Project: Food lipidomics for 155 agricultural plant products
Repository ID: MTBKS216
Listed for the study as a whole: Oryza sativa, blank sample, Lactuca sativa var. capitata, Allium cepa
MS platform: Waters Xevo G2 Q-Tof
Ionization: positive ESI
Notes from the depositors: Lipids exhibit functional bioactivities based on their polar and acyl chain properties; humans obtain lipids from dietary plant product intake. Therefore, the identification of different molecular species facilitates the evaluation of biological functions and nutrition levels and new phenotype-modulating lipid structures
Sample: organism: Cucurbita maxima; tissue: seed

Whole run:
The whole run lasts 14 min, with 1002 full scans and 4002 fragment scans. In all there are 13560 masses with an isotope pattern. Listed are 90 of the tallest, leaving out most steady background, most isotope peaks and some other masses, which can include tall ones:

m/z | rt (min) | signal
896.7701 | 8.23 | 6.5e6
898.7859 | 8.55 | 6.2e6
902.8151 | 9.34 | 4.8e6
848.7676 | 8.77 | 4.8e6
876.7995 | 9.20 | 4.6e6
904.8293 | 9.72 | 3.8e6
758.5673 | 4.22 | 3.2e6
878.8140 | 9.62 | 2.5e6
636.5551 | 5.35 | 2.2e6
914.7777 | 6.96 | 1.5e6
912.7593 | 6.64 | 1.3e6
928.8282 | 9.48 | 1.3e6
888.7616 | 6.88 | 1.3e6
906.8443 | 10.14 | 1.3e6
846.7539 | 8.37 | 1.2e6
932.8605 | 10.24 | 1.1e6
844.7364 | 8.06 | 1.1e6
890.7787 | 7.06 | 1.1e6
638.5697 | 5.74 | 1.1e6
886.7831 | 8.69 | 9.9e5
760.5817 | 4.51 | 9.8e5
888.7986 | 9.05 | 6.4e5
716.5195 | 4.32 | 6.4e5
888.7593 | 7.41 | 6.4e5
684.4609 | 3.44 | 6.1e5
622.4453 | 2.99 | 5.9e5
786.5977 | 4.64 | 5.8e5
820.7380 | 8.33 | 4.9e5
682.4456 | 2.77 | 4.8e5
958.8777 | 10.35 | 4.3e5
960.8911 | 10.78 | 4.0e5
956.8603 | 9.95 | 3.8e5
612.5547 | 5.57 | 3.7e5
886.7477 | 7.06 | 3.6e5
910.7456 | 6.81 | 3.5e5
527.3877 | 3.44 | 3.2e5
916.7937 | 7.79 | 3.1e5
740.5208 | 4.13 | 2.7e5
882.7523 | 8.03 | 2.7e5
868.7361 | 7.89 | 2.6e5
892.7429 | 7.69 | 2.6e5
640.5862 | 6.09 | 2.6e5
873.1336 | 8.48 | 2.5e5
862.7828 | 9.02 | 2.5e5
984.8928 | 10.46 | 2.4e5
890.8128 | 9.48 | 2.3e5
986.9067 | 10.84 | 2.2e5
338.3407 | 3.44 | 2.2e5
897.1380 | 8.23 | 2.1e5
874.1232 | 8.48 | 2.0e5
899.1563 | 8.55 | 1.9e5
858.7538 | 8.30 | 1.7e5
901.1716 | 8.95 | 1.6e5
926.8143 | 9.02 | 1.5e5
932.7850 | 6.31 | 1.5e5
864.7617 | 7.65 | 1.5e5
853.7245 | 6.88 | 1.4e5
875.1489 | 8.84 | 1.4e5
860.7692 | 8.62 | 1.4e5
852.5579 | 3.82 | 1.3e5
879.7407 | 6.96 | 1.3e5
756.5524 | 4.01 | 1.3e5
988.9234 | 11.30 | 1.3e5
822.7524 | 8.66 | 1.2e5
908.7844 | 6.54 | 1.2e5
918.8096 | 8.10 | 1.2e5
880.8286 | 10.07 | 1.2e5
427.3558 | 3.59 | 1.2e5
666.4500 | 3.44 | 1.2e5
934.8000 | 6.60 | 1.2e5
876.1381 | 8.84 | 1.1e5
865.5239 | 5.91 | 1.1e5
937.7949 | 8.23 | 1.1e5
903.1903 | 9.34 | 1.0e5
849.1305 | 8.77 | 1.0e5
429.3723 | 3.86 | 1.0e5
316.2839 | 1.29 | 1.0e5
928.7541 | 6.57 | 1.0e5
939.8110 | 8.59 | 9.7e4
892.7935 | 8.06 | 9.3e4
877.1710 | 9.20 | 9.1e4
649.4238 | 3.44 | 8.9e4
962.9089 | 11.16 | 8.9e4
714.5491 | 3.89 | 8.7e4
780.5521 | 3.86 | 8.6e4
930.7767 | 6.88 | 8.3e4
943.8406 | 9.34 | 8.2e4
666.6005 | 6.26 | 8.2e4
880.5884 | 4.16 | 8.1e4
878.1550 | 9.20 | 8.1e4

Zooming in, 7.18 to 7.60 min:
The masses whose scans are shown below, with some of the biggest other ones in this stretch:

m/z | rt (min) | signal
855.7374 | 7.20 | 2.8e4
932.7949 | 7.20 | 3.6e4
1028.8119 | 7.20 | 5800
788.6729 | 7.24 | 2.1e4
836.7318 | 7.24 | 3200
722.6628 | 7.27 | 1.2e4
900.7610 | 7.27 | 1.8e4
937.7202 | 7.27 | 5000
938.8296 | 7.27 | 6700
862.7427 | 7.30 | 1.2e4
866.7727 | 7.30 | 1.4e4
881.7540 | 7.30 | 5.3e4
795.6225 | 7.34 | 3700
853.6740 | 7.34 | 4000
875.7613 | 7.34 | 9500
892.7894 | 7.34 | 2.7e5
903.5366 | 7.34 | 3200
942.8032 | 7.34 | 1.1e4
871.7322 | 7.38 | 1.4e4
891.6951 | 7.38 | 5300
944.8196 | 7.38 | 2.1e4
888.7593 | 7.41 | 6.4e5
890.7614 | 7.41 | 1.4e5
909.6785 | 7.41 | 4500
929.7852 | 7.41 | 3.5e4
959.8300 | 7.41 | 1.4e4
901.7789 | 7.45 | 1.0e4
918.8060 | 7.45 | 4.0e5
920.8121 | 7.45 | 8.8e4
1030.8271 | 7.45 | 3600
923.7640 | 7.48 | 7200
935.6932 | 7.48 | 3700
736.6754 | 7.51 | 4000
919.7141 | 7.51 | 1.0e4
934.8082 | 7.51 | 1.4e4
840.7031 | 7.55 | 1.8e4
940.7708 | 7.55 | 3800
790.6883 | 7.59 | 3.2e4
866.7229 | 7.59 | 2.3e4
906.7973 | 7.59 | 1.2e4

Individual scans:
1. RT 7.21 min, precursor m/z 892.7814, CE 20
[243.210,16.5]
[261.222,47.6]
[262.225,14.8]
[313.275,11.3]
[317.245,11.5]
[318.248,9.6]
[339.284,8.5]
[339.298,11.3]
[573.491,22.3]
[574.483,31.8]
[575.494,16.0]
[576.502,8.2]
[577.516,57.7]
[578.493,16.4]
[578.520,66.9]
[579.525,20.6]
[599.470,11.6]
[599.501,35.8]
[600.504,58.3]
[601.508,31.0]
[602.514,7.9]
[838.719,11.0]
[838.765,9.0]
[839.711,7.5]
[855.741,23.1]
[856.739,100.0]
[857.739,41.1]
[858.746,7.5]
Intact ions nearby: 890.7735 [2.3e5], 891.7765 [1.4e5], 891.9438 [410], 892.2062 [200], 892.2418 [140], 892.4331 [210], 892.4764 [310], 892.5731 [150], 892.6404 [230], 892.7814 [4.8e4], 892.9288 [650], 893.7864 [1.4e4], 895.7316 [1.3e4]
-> Ion formula C55H104NO7+; adduct and structure open. Likely class: Glycerolipids. The selected precursor is its M+2 isotope peak.

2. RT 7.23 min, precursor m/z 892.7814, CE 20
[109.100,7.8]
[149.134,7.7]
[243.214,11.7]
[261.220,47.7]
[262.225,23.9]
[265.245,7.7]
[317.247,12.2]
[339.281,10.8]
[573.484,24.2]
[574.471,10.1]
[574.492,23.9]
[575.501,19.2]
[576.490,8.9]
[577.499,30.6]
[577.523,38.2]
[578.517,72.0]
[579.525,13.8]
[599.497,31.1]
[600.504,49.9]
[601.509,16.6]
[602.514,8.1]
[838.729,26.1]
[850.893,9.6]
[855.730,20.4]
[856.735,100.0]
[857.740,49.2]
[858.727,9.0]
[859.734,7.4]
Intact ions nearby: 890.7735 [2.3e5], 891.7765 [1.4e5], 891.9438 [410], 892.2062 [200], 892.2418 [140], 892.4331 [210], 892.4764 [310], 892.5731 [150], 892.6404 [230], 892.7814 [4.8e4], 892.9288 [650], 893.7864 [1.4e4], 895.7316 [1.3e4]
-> Ion formula C55H104NO7+; adduct and structure open. The selected precursor is its M+2 isotope peak.

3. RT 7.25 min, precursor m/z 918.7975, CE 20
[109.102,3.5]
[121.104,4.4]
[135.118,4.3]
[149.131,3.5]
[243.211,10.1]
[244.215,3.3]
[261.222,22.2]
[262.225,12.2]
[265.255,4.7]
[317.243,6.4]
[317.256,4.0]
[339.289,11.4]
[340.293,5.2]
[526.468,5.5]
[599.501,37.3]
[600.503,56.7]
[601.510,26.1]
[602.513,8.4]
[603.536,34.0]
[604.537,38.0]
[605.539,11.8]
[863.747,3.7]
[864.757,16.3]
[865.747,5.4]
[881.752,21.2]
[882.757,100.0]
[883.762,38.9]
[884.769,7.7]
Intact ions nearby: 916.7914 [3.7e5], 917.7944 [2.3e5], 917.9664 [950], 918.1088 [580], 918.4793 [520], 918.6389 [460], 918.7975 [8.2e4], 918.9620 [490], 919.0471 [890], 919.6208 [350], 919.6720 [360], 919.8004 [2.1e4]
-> Ion formula probably C57H106NO7+. The selected precursor is its M+2 isotope peak.

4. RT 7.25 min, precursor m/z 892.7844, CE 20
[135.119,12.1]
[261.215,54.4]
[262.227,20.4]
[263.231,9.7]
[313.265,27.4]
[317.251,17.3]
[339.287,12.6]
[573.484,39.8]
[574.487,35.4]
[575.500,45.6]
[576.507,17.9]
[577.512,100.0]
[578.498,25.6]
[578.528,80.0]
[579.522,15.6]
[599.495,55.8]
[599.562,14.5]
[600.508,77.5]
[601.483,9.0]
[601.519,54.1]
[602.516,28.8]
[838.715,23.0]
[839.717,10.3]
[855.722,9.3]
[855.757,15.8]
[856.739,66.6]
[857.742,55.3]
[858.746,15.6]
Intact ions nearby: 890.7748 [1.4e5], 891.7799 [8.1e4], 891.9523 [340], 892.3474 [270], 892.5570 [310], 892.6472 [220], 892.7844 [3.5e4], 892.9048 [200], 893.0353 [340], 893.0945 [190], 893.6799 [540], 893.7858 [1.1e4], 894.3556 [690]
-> Ion formula C55H104NO7+; adduct and structure open. The selected precursor is its M+2 isotope peak.

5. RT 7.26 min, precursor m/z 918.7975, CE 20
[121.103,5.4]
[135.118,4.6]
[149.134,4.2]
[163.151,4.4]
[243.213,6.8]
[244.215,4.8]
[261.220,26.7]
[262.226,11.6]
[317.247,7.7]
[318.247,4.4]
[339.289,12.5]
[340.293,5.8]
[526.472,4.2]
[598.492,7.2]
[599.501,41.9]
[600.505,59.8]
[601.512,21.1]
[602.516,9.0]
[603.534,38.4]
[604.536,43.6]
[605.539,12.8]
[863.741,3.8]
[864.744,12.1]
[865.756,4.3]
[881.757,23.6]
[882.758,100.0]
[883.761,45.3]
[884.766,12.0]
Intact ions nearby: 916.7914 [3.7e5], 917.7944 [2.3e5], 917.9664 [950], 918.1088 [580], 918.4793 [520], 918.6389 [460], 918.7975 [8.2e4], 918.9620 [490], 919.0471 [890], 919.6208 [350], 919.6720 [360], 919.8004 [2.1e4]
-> Ion formula C57H106NO7+; adduct and structure open. The selected precursor is its M+2 isotope peak.

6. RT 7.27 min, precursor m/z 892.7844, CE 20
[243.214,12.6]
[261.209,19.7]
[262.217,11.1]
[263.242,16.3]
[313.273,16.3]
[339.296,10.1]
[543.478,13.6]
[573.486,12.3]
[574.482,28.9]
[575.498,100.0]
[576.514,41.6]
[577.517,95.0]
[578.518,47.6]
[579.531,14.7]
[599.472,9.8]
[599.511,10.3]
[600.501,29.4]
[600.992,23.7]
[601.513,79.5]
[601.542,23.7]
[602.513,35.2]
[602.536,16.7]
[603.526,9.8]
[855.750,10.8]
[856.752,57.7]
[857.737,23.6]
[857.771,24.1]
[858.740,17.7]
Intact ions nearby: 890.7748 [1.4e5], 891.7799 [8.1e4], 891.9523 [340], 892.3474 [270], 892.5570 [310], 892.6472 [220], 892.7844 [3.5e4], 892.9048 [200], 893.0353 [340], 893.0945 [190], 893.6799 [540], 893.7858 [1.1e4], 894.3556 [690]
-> Ion formula C55H104NO7+; adduct and structure open. The selected precursor is its M+2 isotope peak.

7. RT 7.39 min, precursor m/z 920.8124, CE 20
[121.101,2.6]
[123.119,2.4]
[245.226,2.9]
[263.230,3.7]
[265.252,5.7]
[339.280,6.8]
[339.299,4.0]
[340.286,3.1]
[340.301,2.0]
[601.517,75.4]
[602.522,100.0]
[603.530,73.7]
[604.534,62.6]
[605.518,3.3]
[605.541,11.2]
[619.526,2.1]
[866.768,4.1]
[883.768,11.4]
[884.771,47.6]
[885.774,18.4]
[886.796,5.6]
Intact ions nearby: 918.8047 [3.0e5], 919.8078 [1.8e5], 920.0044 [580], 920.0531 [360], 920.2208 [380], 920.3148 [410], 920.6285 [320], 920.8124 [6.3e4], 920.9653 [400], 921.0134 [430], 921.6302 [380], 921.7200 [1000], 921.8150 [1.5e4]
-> Ion formula probably C57H108NO7+. The selected precursor is its M+2 isotope peak.

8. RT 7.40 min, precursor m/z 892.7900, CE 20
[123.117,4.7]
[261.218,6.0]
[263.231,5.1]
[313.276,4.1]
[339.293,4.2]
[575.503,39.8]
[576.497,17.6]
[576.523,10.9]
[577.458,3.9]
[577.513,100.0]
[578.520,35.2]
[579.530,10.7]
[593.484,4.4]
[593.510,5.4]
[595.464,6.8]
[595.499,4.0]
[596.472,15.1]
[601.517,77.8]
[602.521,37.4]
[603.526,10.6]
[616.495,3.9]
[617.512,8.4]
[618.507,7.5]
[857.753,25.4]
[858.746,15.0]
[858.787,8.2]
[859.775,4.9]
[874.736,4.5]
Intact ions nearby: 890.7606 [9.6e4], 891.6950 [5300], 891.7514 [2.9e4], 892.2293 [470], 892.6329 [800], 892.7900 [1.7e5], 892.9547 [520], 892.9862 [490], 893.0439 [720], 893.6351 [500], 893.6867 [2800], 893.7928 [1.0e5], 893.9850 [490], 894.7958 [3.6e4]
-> Ion formula probably C55H106NO7+. This scan alone may not settle the call. Much of the strong signal is not assigned to this ion.

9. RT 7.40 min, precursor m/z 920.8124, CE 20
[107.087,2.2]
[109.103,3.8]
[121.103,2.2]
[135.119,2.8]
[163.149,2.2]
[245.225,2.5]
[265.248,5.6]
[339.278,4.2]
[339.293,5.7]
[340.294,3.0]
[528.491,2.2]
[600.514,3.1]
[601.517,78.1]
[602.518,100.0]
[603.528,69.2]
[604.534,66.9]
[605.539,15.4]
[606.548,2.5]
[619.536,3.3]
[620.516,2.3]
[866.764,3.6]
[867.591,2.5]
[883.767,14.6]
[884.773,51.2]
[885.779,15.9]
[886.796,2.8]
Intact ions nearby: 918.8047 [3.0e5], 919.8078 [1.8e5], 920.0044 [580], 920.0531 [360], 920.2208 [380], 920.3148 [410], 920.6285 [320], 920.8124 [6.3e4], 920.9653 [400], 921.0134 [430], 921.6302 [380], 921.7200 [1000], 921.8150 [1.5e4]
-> Ion formula probably C57H108NO7+. The selected precursor is its M+2 isotope peak.

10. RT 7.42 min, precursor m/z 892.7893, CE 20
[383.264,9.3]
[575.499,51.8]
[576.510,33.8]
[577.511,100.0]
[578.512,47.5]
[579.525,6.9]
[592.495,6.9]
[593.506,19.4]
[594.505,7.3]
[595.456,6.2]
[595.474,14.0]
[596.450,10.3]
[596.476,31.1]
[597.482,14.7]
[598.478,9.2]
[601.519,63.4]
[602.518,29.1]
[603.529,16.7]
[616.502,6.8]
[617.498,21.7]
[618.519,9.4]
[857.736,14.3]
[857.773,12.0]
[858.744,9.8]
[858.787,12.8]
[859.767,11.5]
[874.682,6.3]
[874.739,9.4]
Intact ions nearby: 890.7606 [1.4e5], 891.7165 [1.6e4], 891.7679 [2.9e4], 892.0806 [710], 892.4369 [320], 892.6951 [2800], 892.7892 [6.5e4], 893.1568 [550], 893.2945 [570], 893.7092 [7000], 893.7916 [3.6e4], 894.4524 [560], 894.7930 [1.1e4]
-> Ion formula probably C55H106NO7+.

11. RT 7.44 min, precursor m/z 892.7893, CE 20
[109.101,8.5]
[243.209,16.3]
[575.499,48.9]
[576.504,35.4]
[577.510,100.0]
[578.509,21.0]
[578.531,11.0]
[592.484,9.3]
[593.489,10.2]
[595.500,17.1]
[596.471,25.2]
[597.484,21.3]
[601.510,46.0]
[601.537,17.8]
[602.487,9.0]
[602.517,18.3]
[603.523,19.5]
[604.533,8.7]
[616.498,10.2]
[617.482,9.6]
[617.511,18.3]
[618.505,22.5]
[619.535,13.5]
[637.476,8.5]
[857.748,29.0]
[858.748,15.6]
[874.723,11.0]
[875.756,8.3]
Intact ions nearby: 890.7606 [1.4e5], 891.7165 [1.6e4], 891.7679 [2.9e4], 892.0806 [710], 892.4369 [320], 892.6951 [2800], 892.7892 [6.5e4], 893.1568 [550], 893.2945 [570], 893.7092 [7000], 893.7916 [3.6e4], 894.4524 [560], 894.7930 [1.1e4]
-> Ion formula probably C55H106NO7+. This scan alone may not settle the call.

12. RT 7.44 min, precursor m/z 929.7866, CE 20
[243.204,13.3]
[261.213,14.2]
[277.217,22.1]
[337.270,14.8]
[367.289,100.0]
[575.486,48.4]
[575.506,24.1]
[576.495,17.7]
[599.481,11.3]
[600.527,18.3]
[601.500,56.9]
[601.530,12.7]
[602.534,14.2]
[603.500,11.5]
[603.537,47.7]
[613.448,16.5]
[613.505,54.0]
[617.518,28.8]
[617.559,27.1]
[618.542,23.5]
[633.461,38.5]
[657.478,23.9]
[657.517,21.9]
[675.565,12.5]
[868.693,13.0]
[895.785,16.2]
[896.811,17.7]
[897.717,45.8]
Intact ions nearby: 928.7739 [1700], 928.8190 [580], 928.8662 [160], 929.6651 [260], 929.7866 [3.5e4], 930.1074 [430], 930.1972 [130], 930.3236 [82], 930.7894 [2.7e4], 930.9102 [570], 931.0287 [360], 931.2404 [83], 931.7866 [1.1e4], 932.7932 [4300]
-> Ion formula probably C57H105N2O7+. Another ion of the same compound would help confirm this.
Annotated peaks: 277.217 = C18H29O2+; 337.270 = C16H37N2O5+; 367.289 = C25H37NO+•; 575.486 = C33H67O7+; 575.506 = C37H67O4+; 599.481 = C37H63N2O4+; 600.527 = C38H68N2O3+•; 601.500 = C35H69O7+; 601.530 = C38H69N2O3+; 602.534 = C35H72NO6+; 603.500 = C38H67O5+; 603.537 = C39H71O4+; 613.505 = C36H69O7+; 617.518 = C39H69O5+; 633.461 = C37H63NO7+•; 657.517 = C40H69N2O5+; 675.565 = C41H75N2O5+

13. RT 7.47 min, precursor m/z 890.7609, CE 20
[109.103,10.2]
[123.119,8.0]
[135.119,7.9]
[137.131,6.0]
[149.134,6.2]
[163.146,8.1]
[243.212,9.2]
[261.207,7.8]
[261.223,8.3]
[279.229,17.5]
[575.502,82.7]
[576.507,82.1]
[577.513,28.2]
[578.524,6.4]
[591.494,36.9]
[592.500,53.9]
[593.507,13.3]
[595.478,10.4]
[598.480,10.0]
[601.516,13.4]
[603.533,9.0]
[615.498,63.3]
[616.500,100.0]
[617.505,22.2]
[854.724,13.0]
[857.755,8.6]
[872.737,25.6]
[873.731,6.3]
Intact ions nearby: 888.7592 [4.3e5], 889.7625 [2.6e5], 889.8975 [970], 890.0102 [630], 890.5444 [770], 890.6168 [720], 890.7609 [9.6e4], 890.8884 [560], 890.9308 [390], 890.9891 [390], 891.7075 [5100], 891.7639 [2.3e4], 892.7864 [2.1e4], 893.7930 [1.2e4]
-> Ion formula probably C55H102NO7+. The selected precursor is its M+2 isotope peak.

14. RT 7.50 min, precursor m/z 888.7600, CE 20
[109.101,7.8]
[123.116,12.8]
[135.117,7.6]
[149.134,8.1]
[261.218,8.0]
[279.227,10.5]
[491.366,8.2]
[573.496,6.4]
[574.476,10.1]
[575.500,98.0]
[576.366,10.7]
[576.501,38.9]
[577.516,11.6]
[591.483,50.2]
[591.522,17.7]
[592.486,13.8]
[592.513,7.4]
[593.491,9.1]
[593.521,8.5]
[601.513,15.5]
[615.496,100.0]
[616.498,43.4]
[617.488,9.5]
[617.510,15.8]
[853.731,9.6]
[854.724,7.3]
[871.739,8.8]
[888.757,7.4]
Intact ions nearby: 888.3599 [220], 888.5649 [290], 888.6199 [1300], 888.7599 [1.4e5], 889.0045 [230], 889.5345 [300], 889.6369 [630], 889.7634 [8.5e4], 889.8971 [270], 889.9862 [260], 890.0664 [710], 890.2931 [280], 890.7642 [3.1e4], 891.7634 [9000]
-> Ion formula probably C55H102NO7+.
Annotated peaks: 109.101 = C8H13+; 123.116 = C9H15+; 135.117 = C10H15+; 575.500 = C37H67O4+; 577.516 = C37H69O4+; 591.483 = C36H65NO5+•; 591.522 = C34H71O7+; 592.513 = C33H70NO7+; 615.496 = C39H67O5+; 617.510 = C39H69O5+; 853.731 = C55H97O6+ (H2O + NH3 lost); 854.724 = C54H96NO6+; 871.739 = C55H99O7+ (NH3 lost); 888.757 = C55H102NO7+ precursor

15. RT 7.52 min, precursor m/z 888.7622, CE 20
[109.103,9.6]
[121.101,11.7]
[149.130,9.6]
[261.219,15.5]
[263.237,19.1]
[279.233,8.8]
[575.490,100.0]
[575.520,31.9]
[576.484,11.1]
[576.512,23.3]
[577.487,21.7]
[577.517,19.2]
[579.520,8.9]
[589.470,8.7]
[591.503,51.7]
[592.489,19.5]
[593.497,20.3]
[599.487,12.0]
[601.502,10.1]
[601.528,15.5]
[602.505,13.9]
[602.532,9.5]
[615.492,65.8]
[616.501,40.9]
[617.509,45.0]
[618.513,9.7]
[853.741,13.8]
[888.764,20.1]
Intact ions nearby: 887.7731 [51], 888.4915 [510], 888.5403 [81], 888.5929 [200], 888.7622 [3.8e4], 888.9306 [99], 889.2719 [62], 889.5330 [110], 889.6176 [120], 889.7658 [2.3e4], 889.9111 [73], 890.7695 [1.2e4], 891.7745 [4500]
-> Ion formula C55H102NO7+; adduct and structure open. This scan alone may not settle the call.
Annotated peaks: 121.101 = C9H13+; 261.219 = C18H29O+; 263.237 = C18H31O+; 279.233 = C18H31O2+; 575.490 = C33H67O7+; 575.520 = C34H71O6+; 576.484 = C32H66NO7+; 576.512 = C37H68O4+•; 577.487 = C36H65O5+; 577.517 = C37H69O4+; 592.489 = C36H66NO5+; 593.497 = C36H67NO5+•; 599.487 = C35H67O7+; 601.502 = C35H69O7+; 602.532 = C35H72NO6+; 888.764 = C55H102NO7+ precursor

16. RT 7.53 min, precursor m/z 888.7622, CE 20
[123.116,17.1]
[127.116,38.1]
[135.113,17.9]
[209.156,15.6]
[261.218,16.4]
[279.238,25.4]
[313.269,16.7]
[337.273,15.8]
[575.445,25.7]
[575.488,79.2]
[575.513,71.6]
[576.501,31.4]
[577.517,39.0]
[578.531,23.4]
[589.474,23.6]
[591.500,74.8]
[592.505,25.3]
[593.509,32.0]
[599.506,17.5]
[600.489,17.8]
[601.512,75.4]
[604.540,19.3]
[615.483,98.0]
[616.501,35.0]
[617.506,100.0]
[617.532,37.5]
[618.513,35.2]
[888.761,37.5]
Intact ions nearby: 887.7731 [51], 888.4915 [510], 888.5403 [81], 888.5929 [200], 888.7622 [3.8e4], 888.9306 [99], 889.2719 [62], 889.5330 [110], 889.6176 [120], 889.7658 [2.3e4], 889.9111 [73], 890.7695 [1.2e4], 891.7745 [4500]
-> Ion formula probably C55H102NO7+.
Annotated peaks: 123.116 = C9H15+; 337.273 = C21H37O3+; 575.488 = C33H67O7+; 576.501 = C36H66NO4+; 577.517 = C37H69O4+; 589.474 = C36H63NO5+•; 591.500 = C37H67O5+; 599.506 = C39H67O4+; 604.540 = C39H72O4+•; 615.483 = C38H65NO5+•; 617.532 = C36H73O7+; 618.513 = C38H68NO5+; 888.761 = C55H102NO7+ precursor

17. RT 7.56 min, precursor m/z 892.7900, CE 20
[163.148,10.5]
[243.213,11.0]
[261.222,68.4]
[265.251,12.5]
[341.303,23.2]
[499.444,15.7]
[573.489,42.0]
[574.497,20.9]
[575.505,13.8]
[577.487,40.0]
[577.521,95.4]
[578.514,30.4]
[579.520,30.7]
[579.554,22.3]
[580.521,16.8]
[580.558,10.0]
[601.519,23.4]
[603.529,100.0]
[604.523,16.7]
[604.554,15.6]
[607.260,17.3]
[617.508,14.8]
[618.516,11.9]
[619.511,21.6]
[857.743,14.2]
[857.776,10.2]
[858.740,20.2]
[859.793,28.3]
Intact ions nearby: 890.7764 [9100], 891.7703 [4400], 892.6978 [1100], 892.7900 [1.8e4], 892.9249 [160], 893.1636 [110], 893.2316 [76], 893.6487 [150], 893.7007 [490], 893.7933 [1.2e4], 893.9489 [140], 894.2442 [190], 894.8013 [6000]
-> Ion formula probably C55H106NO7+. This scan alone may not settle the call.

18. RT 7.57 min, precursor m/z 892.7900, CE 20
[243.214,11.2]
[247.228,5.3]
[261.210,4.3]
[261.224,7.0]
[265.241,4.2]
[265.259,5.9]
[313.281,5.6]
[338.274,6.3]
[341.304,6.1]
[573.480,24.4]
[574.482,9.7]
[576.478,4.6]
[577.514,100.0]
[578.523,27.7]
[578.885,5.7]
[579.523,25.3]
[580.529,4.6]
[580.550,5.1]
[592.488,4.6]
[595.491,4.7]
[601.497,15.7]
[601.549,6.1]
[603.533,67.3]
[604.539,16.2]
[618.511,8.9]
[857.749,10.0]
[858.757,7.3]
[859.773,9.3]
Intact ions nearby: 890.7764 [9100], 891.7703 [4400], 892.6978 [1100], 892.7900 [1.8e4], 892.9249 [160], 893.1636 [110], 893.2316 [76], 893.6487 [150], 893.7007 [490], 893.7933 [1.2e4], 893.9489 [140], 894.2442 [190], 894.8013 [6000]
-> Ion formula probably C55H104NO7+. The selected precursor is its M+2 isotope peak.

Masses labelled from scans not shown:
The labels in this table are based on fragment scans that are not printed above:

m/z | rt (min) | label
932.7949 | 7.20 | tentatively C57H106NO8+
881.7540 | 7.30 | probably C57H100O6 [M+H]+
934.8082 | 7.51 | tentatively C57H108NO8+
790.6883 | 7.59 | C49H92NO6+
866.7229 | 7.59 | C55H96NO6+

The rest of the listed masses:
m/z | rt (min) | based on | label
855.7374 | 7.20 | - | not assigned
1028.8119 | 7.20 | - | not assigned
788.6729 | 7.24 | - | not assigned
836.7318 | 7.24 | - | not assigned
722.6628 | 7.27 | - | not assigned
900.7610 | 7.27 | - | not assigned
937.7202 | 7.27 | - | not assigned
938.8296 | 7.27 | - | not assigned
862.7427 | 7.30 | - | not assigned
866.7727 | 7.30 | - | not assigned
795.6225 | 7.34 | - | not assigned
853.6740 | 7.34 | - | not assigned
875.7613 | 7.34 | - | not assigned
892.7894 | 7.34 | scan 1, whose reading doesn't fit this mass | not assigned
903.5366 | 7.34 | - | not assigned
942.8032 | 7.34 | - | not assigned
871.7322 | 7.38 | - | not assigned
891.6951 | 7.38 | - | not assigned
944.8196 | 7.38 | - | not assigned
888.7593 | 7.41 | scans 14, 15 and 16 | tentatively C55H102NO7+
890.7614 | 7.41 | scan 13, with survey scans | probably an isotope peak of 888.7593
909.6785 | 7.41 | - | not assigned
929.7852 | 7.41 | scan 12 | tentatively C57H105N2O7+
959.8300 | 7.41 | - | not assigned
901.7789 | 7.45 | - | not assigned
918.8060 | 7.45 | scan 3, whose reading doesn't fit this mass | not assigned
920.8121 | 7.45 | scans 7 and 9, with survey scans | probably an isotope peak of 918.8060
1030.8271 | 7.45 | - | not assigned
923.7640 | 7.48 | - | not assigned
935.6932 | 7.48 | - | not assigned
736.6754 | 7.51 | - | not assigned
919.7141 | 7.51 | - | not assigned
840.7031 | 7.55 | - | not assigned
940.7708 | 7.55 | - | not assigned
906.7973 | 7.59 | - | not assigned